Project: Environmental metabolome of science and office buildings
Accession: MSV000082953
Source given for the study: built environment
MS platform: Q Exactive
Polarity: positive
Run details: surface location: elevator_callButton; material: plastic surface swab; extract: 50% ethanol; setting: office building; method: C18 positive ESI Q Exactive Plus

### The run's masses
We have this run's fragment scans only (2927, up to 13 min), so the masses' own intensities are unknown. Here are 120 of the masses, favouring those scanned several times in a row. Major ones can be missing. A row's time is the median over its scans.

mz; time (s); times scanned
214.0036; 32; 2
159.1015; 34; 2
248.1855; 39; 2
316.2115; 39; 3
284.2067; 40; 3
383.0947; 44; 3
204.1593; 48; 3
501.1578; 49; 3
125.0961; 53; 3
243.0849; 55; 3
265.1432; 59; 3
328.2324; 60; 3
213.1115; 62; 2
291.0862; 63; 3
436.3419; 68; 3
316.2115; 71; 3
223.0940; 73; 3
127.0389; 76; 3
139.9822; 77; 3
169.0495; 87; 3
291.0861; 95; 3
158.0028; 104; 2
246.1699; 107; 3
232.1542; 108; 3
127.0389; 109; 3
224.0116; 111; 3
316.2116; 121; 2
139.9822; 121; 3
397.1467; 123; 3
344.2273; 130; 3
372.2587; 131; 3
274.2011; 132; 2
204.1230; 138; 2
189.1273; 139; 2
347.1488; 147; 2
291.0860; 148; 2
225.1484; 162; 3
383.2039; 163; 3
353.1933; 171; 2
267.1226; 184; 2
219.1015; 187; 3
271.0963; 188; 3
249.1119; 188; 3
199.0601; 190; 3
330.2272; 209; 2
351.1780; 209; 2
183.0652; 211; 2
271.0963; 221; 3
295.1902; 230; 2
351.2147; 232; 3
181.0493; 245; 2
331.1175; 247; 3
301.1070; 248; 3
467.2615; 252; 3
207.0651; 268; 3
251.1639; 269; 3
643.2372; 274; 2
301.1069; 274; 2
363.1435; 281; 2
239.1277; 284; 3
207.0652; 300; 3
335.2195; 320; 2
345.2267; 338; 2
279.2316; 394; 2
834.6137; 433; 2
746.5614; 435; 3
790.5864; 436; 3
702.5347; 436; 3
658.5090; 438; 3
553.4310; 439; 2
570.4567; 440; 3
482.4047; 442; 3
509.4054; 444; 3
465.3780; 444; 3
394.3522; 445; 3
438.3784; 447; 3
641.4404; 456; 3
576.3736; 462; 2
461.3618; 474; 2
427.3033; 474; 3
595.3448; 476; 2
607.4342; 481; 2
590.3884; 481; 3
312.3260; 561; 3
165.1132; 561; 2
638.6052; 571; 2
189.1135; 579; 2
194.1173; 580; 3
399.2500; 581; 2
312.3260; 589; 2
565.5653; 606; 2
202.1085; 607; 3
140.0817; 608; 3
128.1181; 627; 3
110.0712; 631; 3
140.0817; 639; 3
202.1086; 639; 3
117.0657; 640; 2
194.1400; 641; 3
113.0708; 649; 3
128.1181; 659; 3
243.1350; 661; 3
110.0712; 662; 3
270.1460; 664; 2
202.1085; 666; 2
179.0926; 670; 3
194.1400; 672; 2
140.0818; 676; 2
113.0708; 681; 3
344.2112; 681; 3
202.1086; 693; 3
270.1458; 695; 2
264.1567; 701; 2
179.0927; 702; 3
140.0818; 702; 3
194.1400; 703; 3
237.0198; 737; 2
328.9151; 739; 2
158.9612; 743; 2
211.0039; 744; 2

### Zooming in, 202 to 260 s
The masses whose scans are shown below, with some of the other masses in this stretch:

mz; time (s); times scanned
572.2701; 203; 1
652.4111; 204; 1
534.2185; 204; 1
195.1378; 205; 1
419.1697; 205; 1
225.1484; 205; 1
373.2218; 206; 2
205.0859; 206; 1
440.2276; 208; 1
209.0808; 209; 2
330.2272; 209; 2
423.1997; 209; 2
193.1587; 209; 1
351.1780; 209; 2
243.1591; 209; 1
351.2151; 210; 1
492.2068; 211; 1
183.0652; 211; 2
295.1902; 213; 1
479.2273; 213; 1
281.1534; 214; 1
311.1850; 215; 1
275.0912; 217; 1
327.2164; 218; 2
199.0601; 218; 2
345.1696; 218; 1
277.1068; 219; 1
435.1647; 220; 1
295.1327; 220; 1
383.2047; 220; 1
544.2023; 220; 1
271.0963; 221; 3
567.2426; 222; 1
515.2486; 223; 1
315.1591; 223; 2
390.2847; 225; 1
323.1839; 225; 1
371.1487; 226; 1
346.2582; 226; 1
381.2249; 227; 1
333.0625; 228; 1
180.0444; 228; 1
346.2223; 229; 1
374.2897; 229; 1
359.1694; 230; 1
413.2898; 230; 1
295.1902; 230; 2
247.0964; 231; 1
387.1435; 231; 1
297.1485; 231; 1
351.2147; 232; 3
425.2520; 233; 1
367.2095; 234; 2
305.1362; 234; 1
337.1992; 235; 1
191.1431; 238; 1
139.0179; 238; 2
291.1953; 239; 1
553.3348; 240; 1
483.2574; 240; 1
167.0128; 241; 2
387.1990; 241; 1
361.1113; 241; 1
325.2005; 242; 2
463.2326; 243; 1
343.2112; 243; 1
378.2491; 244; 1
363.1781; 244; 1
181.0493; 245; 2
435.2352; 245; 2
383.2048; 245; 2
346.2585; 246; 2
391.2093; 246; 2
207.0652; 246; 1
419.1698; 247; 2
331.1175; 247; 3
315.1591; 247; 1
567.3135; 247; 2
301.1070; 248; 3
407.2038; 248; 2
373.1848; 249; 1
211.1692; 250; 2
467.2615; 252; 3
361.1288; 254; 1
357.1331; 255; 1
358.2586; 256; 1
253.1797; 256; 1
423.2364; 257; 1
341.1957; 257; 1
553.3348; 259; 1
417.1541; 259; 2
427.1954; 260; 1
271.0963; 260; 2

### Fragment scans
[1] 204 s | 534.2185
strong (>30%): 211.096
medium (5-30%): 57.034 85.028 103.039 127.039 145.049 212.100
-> C23H36NO13+; most likely C23H32O13 as [M+NH4]+. No structure assigned.
Fragment ions: 211.096 C11H15O4+; 145.049 C6H9O4+; 127.039 C6H7O3+; 103.039 C4H7O3+; 85.028 C4H5O2+; 57.034 C3H5O+

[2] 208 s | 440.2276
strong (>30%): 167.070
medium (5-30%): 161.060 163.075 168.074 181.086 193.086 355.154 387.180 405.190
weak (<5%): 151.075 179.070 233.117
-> Tentatively 5,5'-Dimethoxysecoisolariciresinol, COc1cc(CC(CO)C(CO)Cc2cc(OC)c(O)c(OC)c2)cc(OC)c1O (C22H30O8, [M+NH4]+). Likely class: Dibenzylbutane lignans.
Possible structures for C22H30O8 [M+NH4]+ (probability): 5,5'-Dimethoxysecoisolariciresinol, COc1cc(CC(CO)C(CO)Cc2cc(OC)c(O)c(OC)c2)cc(OC)c1O, p=0.54; something else, p=0.46
Fragment ions: 405.190 C22H29O7+; 387.180 C22H27O6+; 355.154 C21H23O5+; 233.117 C14H17O3+; 193.086 C11H13O3+; 181.086 C10H13O3+; 179.070 C10H11O3+; 167.070 C9H11O3+; 163.075 C10H11O2+; 161.060 C10H9O2+; 151.075 C9H11O2+

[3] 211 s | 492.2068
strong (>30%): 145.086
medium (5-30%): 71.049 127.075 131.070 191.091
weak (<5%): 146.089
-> C21H34NO12+; most likely C21H30O12 as [M+NH4]+. No structure assigned.
Fragment ions: 191.091 C8H15O5+; 145.086 C7H13O3+; 131.070 C6H11O3+; 127.075 C7H11O2+; 71.049 C4H7O+

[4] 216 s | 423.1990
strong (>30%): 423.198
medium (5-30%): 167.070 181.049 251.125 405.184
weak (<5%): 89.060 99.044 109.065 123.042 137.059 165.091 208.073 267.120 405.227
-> Elutes with scan 2, and the two masses fit one molecule, C22H30O8, as [M+NH4]+ there and [M+H]+ here. From this scan alone: C20H32NaO8+; most likely C20H32O8 as [M+Na]+. No structure assigned. This scan alone may not settle the call.
Fragment ions: 423.198 C20H32NaO8+ (precursor); 267.120 C12H20NaO5+; 251.125 C12H20NaO4+; 208.073 C11H12O4+•; 181.049 C9H9O4+; 167.070 C9H11O3+; 165.091 C10H13O2+; 137.059 C8H9O2+; 123.042 C5H8NaO2+; 109.065 C7H9O+; 99.044 C5H7O2+; 89.060 C4H9O2+

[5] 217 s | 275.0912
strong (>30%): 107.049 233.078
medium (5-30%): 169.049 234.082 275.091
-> [M+H]+ of C15H14O5, probably phloretin, O=C(CCc1ccc(O)cc1)c1c(O)cc(O)cc1O. Some main peaks are unassigned, so the spectrum may be mixed.

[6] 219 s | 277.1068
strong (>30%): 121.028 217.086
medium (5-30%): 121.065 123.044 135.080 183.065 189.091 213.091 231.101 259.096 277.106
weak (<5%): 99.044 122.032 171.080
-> C15H17O5+; most likely C15H16O5 as [M+H]+. No structure assigned.
Fragment ions: 277.106 C15H17O5+ (precursor); 259.096 C15H15O4+; 231.101 C14H15O3+; 217.086 C13H13O3+; 213.091 C14H13O2+; 189.091 C12H13O2+; 183.065 C9H11O4+; 171.080 C12H11O+; 135.080 C9H11O+; 123.044 C7H7O2+; 121.065 C8H9O+; 121.028 C7H5O2+; 99.044 C5H7O2+

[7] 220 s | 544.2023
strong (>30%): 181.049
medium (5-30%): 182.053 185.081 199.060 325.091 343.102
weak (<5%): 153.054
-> Tentatively COc1cc(C(=O)OCC2OC(Oc3cc(OC)c(OC)c(OC)c3)C(O)C(O)C2O)cc(OC)c1O or a related isomer (C24H30O13, [M+NH4]+). Likely class: Tannins.
Possible structures for C24H30O13 [M+NH4]+ (probability): COc1cc(C(=O)OCC2OC(Oc3cc(OC)c(OC)c(OC)c3)C(O)C(O)C2O)cc(OC)c1O, p=0.38; something else, p=0.62
Fragment ions: 343.102 C15H19O9+; 325.091 C15H17O8+; 199.060 C9H11O5+; 185.081 C9H13O4+; 181.049 C9H9O4+; 153.054 C8H9O3+

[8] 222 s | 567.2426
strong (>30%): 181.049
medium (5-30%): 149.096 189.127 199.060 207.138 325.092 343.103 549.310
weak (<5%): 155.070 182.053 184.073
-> Tentative composition C28H39O12+.
Fragment ions: 343.103 C15H19O9+; 325.092 C15H17O8+; 207.138 C13H19O2+; 199.060 C9H11O5+; 189.127 C13H17O+; 181.049 C9H9O4+; 155.070 C8H11O3+; 149.096 C10H13O+

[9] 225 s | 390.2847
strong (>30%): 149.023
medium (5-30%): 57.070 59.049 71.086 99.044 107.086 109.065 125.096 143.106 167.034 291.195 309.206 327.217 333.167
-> The ion is C20H40NO6+. This scan alone may not settle the call.
Fragment ions: 327.217 C18H31O5+; 309.206 C18H29O4+; 291.195 C18H27O3+; 167.034 C8H7O4+; 149.023 C8H5O3+; 143.106 C8H15O2+; 109.065 C7H9O+; 107.086 C8H11+; 99.044 C5H7O2+; 71.086 C5H11+; 59.049 C3H7O+; 57.070 C4H9+

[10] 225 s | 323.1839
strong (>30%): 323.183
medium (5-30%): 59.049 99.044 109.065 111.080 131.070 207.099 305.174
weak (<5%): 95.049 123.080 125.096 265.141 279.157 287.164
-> Mass differences fit H2O to 305.174, 2 H2O to 287.164. Fragments with one fitting formula: 131.070 C6H11O3+, 123.080 C8H11O+, 111.080 C7H11O+, 109.065 C7H9O+, 99.044 C5H7O2+, 95.049 C6H7O+, 59.049 C3H7O+. No confident formula. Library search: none.

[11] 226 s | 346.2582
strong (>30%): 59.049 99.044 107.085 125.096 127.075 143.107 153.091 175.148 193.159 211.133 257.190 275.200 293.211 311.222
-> C18H36NO5+; most likely C18H32O5 as [M+NH4]+. No structure assigned.
Fragment ions: 311.222 C18H31O4+; 293.211 C18H29O3+; 275.200 C18H27O2+; 257.190 C18H25O+; 175.148 C13H19+; 153.091 C9H13O2+; 143.107 C8H15O2+; 127.075 C7H11O2+; 107.085 C8H11+; 99.044 C5H7O2+; 59.049 C3H7O+

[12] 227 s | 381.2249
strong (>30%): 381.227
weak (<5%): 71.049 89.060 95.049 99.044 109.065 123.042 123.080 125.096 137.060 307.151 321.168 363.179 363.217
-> Fragments with one fitting formula: 137.060 C8H9O2+, 123.080 C8H11O+, 109.065 C7H9O+, 99.044 C5H7O2+, 95.049 C6H7O+, 89.060 C4H9O2+, 71.049 C4H7O+. Commonly read as 89.060 (polyethylene glycol unit), though other structures fit. No confident formula. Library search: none.

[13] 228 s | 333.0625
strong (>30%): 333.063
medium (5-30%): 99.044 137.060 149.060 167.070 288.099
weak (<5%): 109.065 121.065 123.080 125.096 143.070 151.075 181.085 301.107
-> [M+Na]+ of C12H14N4O4S, probably Sulfadimethoxine, COc1cc(NS(=O)(=O)c2ccc(N)cc2)nc(OC)n1. Likely class: Benzene and substituted derivatives. This ion alone may not settle the call.
Fragment ions: 333.063 C12H14N4NaO4S+ (precursor); 181.085 C10H13O3+; 167.070 C9H11O3+; 151.075 C9H11O2+; 149.060 C9H9O2+; 143.070 C7H11O3+; 137.060 C8H9O2+; 123.080 C8H11O+; 121.065 C8H9O+; 109.065 C7H9O+; 99.044 C5H7O2+

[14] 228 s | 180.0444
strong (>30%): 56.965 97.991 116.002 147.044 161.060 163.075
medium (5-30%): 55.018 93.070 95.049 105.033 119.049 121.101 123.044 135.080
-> Fragments with one fitting formula: 55.018 C3H3O+. No confident formula. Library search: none.

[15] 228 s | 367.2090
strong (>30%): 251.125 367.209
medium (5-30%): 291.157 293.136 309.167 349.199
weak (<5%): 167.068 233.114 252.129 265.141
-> C18H32NaO6+; most likely C18H32O6 as [M+Na]+. No structure assigned.
Fragment ions: 367.209 C18H32NaO6+ (precursor); 349.199 C18H30NaO5+; 309.167 C15H26NaO5+; 293.136 C14H22NaO5+; 291.157 C15H24NaO4+; 265.141 C13H22NaO4+; 251.125 C12H20NaO4+; 233.114 C12H18NaO3+; 167.068 C7H12NaO3+

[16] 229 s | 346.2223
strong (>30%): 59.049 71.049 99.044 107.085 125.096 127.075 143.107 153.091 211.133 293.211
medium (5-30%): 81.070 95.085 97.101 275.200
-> C17H32NO6+; most likely C17H28O6 as [M+NH4]+. No structure assigned.
Fragment ions: 211.133 C12H19O3+; 153.091 C9H13O2+; 143.107 C8H15O2+; 127.075 C7H11O2+; 107.085 C8H11+; 99.044 C5H7O2+; 97.101 C7H13+; 95.085 C7H11+; 81.070 C6H9+; 71.049 C4H7O+; 59.049 C3H7O+

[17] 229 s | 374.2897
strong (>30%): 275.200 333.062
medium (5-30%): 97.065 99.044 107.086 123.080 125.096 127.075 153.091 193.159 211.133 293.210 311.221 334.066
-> C20H40NO5+; most likely C20H36O5 as [M+NH4]+. No structure assigned. This scan alone may not settle the call.
Fragment ions: 311.221 C18H31O4+; 293.210 C18H29O3+; 275.200 C18H27O2+; 193.159 C13H21O+; 153.091 C9H13O2+; 127.075 C7H11O2+; 123.080 C8H11O+; 107.086 C8H11+; 99.044 C5H7O2+; 97.065 C6H9O+

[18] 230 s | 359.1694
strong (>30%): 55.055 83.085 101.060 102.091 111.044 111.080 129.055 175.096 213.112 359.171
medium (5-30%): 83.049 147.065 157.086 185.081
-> Tentative composition C17H27O8+.
Fragment ions: 359.171 C17H27O8+ (precursor); 213.112 C11H17O4+; 185.081 C9H13O4+; 175.096 C8H15O4+; 157.086 C8H13O3+; 147.065 C6H11O4+; 129.055 C6H9O3+; 111.080 C7H11O+; 111.044 C6H7O2+; 101.060 C5H9O2+; 83.085 C6H11+; 83.049 C5H7O+; 55.055 C4H7+

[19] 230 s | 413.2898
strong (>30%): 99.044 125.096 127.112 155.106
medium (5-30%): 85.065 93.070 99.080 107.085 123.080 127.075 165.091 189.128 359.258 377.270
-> Tentative composition C23H41O6+.
Fragment ions: 359.258 C23H35O3+; 189.128 C13H17O+; 165.091 C10H13O2+; 155.106 C9H15O2+; 127.112 C8H15O+; 127.075 C7H11O2+; 123.080 C8H11O+; 107.085 C8H11+; 99.080 C6H11O+; 99.044 C5H7O2+; 93.070 C7H9+; 85.065 C5H9O+

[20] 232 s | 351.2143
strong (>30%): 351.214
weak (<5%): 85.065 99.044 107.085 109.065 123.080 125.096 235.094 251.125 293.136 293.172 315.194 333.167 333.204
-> Tentative composition C18H32NaO5+.
Fragment ions: 351.214 C18H32NaO5+ (precursor); 333.204 C18H30NaO4+; 293.172 C15H26NaO4+; 293.136 C14H22NaO5+; 251.125 C12H20NaO4+; 235.094 C11H16NaO4+; 123.080 C8H11O+; 109.065 C7H9O+; 107.085 C8H11+; 99.044 C5H7O2+; 85.065 C5H9O+

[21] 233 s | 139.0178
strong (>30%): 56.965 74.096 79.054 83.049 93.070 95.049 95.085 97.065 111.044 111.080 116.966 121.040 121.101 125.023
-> No confident formula. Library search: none.

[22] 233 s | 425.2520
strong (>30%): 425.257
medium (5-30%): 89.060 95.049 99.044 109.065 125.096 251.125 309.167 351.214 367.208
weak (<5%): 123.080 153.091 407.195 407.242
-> Mass differences fit H2O to 407.242. Fragments with one fitting formula: 123.080 C8H11O+, 109.065 C7H9O+, 99.044 C5H7O2+, 95.049 C6H7O+, 89.060 C4H9O2+. Commonly read as 89.060 (polyethylene glycol unit), though other structures fit. Ranked ion formulas (unconfirmed): C21H38NaO7+ 0.14. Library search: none.

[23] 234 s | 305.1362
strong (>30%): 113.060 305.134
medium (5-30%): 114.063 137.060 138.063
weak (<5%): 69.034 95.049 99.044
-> Fragments with one fitting formula: 137.060 C8H9O2+, 113.060 C6H9O2+. Ranked ion formulas (unconfirmed): C15H22NaO5+ 0.08. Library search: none.

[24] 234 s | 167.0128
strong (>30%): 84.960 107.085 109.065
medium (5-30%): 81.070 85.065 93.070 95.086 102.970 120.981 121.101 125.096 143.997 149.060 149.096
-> Reads as inorganic or metal-containing ion. This scan alone may not settle the call.

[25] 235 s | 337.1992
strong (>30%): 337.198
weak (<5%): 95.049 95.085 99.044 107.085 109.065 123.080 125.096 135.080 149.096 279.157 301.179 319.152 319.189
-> Mass differences fit H2O to 319.189. Fragments with one fitting formula: 149.096 C10H13O+, 135.080 C9H11O+, 123.080 C8H11O+, 109.065 C7H9O+, 107.085 C8H11+, 99.044 C5H7O2+, 95.085 C7H11+, 95.049 C6H7O+. Ranked ion formulas (unconfirmed): C17H30NaO5+ 0.19. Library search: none.

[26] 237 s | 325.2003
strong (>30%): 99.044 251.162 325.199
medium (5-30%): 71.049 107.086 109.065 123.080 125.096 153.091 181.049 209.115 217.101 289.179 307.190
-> Mass differences fit H2O to 307.190, 2 H2O to 289.179. Fragments with one fitting formula: 123.080 C8H11O+, 109.065 C7H9O+, 107.086 C8H11+, 99.044 C5H7O2+, 71.049 C4H7O+. No confident formula. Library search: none.

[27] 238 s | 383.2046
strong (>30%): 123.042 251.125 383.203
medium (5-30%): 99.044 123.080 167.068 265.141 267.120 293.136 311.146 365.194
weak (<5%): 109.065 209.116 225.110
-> Tentative composition C18H32NaO7+. This ion alone may not settle the call.
Fragment ions: 383.203 C18H32NaO7+ (precursor); 365.194 C18H30NaO6+; 311.146 C14H24NaO6+; 293.136 C14H22NaO5+; 267.120 C12H20NaO5+; 265.141 C13H22NaO4+; 251.125 C12H20NaO4+; 225.110 C10H18NaO4+; 209.116 C10H18NaO3+; 167.068 C7H12NaO3+; 123.080 C8H11O+; 123.042 C5H8NaO2+; 109.065 C7H9O+; 99.044 C5H7O2+

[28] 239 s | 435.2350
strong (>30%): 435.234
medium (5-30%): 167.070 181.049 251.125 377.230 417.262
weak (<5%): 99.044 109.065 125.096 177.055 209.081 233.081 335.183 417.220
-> Tentative composition C22H36NaO7+.
Fragment ions: 435.234 C22H36NaO7+ (precursor); 377.230 C20H34NaO5+; 335.183 C17H28NaO5+; 251.125 C12H20NaO4+; 233.081 C13H13O4+; 209.081 C11H13O4+; 181.049 C9H9O4+; 177.055 C10H9O3+; 167.070 C9H11O3+; 109.065 C7H9O+; 99.044 C5H7O2+

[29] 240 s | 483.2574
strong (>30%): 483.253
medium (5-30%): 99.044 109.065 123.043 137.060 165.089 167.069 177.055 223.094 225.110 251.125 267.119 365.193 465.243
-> Fragments with one fitting formula: 109.065 C7H9O+, 99.044 C5H7O2+. No confident formula. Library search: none.

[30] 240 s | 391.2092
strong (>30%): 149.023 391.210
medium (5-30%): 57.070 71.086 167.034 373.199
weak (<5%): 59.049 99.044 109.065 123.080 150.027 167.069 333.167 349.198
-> Tentative composition C20H32NaO6+.
Fragment ions: 391.210 C20H32NaO6+ (precursor); 373.199 C20H30NaO5+; 349.198 C18H30NaO5+; 333.167 C17H26NaO5+; 167.034 C8H7O4+; 149.023 C8H5O3+; 123.080 C8H11O+; 109.065 C7H9O+; 99.044 C5H7O2+; 71.086 C5H11+; 59.049 C3H7O+; 57.070 C4H9+

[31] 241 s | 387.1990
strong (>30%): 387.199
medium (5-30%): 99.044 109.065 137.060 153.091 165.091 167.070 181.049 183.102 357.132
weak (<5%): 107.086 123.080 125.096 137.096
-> Tentative composition C17H32NaO8+. This ion alone may not settle the call.
Fragment ions: 387.199 C17H32NaO8+ (precursor); 183.102 C10H15O3+; 181.049 C9H9O4+; 167.070 C9H11O3+; 165.091 C10H13O2+; 153.091 C9H13O2+; 137.096 C9H13O+; 137.060 C8H9O2+; 123.080 C8H11O+; 109.065 C7H9O+; 107.086 C8H11+; 99.044 C5H7O2+

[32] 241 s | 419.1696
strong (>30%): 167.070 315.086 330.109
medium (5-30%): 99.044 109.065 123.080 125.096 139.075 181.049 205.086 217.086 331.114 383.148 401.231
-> Tentatively syringaresinol, COc1cc(C2OCC3C(c4cc(OC)c(O)c(OC)c4)OCC23)cc(OC)c1O (C22H26O8, [M+H]+).
Possible structures for C22H26O8 [M+H]+ (probability): syringaresinol, COc1cc(C2OCC3C(c4cc(OC)c(O)c(OC)c4)OCC23)cc(OC)c1O, p=0.59; COc1cc(O)cc(OC)c1C1OCC2C(c3c(OC)cc(O)cc3OC)OCC12, p=0.03; something else, p=0.38
Fragment ions: 383.148 C22H23O6+; 330.109 C18H18O6+•; 315.086 C17H15O6+; 217.086 C13H13O3+; 205.086 C12H13O3+; 181.049 C9H9O4+; 167.070 C9H11O3+; 139.075 C8H11O2+; 123.080 C8H11O+; 109.065 C7H9O+; 99.044 C5H7O2+

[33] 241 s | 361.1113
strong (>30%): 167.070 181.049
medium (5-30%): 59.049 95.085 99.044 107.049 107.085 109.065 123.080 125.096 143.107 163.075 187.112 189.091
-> C15H21O10+; most likely C15H20O10 as [M+H]+. No structure assigned.
Possible structures for C15H20O10 [M+H]+ (probability): COc1cc(C(=O)OCC2OC(O)C(O)C(O)C2O)cc(OC)c1O, p=0.25; Benzoic acid + 1O, 2MeO, O-Hex, COc1cc(C(=O)OC2OC(CO)C(O)C(O)C2O)cc(OC)c1O, p=0.04; something else, p=0.71
Fragment ions: 189.091 C12H13O2+; 187.112 C13H15O+; 181.049 C9H9O4+; 167.070 C9H11O3+; 163.075 C10H11O2+; 143.107 C8H15O2+; 123.080 C8H11O+; 109.065 C7H9O+; 107.085 C8H11+; 107.049 C7H7O+; 99.044 C5H7O2+; 95.085 C7H11+; 59.049 C3H7O+

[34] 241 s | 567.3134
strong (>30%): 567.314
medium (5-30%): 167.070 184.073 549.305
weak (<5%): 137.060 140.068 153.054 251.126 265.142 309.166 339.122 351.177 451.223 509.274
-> Fragments with one fitting formula: 153.054 C8H9O3+. No confident formula. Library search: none.

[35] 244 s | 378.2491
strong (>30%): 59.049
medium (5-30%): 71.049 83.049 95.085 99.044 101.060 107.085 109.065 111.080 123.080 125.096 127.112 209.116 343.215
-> C18H36NO7+; most likely C18H32O7 as [M+NH4]+. No structure assigned.
Fragment ions: 127.112 C8H15O+; 123.080 C8H11O+; 111.080 C7H11O+; 109.065 C7H9O+; 107.085 C8H11+; 101.060 C5H9O2+; 99.044 C5H7O2+; 95.085 C7H11+; 83.049 C5H7O+; 71.049 C4H7O+; 59.049 C3H7O+

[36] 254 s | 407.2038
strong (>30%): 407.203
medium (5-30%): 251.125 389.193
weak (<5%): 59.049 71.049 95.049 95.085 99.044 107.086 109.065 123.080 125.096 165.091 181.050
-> C20H32NaO7+; most likely C20H32O7 as [M+Na]+. No structure assigned.
Fragment ions: 407.203 C20H32NaO7+ (precursor); 389.193 C20H30NaO6+; 251.125 C12H20NaO4+; 181.050 C9H9O4+; 165.091 C10H13O2+; 123.080 C8H11O+; 109.065 C7H9O+; 107.086 C8H11+; 99.044 C5H7O2+; 95.085 C7H11+; 95.049 C6H7O+; 71.049 C4H7O+; 59.049 C3H7O+

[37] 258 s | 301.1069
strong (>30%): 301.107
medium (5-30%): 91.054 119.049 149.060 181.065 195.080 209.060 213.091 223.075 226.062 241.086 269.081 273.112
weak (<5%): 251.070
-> C17H17O5+; most likely C17H16O5 as [M+H]+. No structure assigned.
Fragment ions: 301.107 C17H17O5+ (precursor); 273.112 C16H17O4+; 269.081 C16H13O4+; 251.070 C16H11O3+; 241.086 C15H13O3+; 226.062 C14H10O3+•; 223.075 C15H11O2+; 213.091 C14H13O2+; 209.060 C14H9O2+; 195.080 C14H11O+; 181.065 C13H9O+; 149.060 C9H9O2+; 119.049 C8H7O+; 91.054 C7H7+

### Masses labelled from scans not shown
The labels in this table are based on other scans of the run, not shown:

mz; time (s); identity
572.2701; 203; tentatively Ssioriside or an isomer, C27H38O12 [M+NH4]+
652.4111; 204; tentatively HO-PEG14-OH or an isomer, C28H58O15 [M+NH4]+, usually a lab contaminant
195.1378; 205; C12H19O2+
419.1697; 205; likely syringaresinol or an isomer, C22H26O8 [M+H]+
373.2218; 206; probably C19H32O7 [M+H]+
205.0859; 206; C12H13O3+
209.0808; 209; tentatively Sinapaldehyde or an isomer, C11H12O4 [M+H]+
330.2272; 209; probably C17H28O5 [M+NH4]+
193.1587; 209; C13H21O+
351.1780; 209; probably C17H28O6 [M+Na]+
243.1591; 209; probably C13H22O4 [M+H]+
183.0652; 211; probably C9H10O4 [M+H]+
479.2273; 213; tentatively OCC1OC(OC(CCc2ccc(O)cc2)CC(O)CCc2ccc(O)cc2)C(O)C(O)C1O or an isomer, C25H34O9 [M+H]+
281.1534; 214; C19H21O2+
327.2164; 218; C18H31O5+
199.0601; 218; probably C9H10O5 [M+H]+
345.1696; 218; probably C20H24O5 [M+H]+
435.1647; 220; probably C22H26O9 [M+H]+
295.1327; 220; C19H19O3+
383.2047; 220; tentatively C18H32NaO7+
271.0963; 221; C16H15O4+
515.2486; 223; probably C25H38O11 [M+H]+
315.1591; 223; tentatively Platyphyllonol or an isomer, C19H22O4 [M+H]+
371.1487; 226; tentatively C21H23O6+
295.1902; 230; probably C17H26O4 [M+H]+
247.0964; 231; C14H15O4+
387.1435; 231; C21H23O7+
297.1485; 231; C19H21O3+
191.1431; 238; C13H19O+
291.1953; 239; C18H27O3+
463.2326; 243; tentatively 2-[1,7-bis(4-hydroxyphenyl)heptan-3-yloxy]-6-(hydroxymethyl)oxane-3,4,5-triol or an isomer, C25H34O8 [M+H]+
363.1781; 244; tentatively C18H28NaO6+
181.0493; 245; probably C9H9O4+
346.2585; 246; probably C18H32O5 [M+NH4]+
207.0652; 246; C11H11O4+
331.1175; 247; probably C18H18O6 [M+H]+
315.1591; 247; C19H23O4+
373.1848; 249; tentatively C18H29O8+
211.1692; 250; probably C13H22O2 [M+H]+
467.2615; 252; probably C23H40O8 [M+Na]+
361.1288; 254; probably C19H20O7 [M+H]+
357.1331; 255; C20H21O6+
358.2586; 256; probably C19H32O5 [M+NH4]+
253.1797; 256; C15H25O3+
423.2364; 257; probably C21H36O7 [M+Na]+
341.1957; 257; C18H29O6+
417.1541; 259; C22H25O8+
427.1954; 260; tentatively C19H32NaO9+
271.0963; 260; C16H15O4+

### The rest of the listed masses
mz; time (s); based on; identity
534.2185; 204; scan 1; probably C23H32O13 [M+NH4]+
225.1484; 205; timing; probably [M+H-H2O]+ of the molecule that gives 243.1591 (C13H22O4)
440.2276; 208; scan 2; tentatively 5,5'-Dimethoxysecoisolariciresinol, C22H30O8 [M+NH4]+
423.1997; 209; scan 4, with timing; probably C20H32O8 [M+Na]+, though it may just be [M+H]+ of the molecule that gives 440.2276 (tentatively 5,5'-Dimethoxysecoisolariciresinol)
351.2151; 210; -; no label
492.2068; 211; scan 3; probably C21H30O12 [M+NH4]+
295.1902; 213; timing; probably [M+H-H2O]+ of the molecule that gives 330.2272 (C17H28O5)
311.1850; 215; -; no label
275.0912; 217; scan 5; likely phloretin, C15H14O5 [M+H]+ (the spectrum may be mixed)
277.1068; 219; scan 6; probably C15H16O5 [M+H]+
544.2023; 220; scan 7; tentatively COc1cc(C(=O)OCC2OC(Oc3cc(OC)c(OC)c(OC)c3)C(O)C(O)C2O)cc(OC)c1O or an isomer, C24H30O13 [M+NH4]+
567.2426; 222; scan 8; tentatively C28H39O12+
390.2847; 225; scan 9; probably C20H40NO6+
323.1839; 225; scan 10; no label
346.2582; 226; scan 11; probably C18H32O5 [M+NH4]+
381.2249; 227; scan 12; no label
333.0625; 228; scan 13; likely Sulfadimethoxine, C12H14N4O4S [M+Na]+, often an added standard
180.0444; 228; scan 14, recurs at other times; no label (perhaps background, or a peak's tail)
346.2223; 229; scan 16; probably C17H28O6 [M+NH4]+
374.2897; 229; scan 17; probably C20H36O5 [M+NH4]+
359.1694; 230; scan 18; tentatively C17H27O8+
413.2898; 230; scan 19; tentatively C23H41O6+
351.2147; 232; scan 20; tentatively C18H32NaO5+
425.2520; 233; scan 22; no label
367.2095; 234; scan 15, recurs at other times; probably C18H32O6 [M+Na]+ (perhaps background, or a peak's tail)
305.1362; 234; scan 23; no label
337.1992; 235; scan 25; no label
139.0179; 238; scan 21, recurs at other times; no label (perhaps background, or a peak's tail)
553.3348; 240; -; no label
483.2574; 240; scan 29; no label
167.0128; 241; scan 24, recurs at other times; probably an inorganic or metal-containing ion (perhaps background, or a peak's tail)
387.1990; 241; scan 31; tentatively C17H32NaO8+
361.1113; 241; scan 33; probably C15H20O10 [M+H]+
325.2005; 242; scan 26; no label
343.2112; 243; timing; probably [M+H-H2O]+ of the molecule that gives 378.2491 (C18H32O7)
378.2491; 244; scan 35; probably C18H32O7 [M+NH4]+
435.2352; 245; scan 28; tentatively C22H36NaO7+
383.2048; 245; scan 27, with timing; probably [M+Na]+ of the molecule that gives 378.2491 (C18H32O7)
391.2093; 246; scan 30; tentatively C20H32NaO6+
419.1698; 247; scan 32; tentatively syringaresinol, C22H26O8 [M+H]+
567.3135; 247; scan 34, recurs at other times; no label (perhaps background, or a peak's tail)
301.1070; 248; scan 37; probably C17H16O5 [M+H]+
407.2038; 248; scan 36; probably C20H32O7 [M+Na]+
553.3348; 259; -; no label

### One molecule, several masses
- At 209 s, 2 masses probably come from one molecule, C17H28O5: 330.2272 [M+NH4]+ and 295.1902 [M+H-H2O]+.
- At 209 s, 2 masses probably come from one molecule, C13H22O4: 243.1591 [M+H]+ and 225.1484 [M+H-H2O]+.
- At 244 s, 3 masses probably come from one molecule, C18H32O7: 378.2491 [M+NH4]+, 383.2048 [M+Na]+ and 343.2112 [M+H-H2O]+.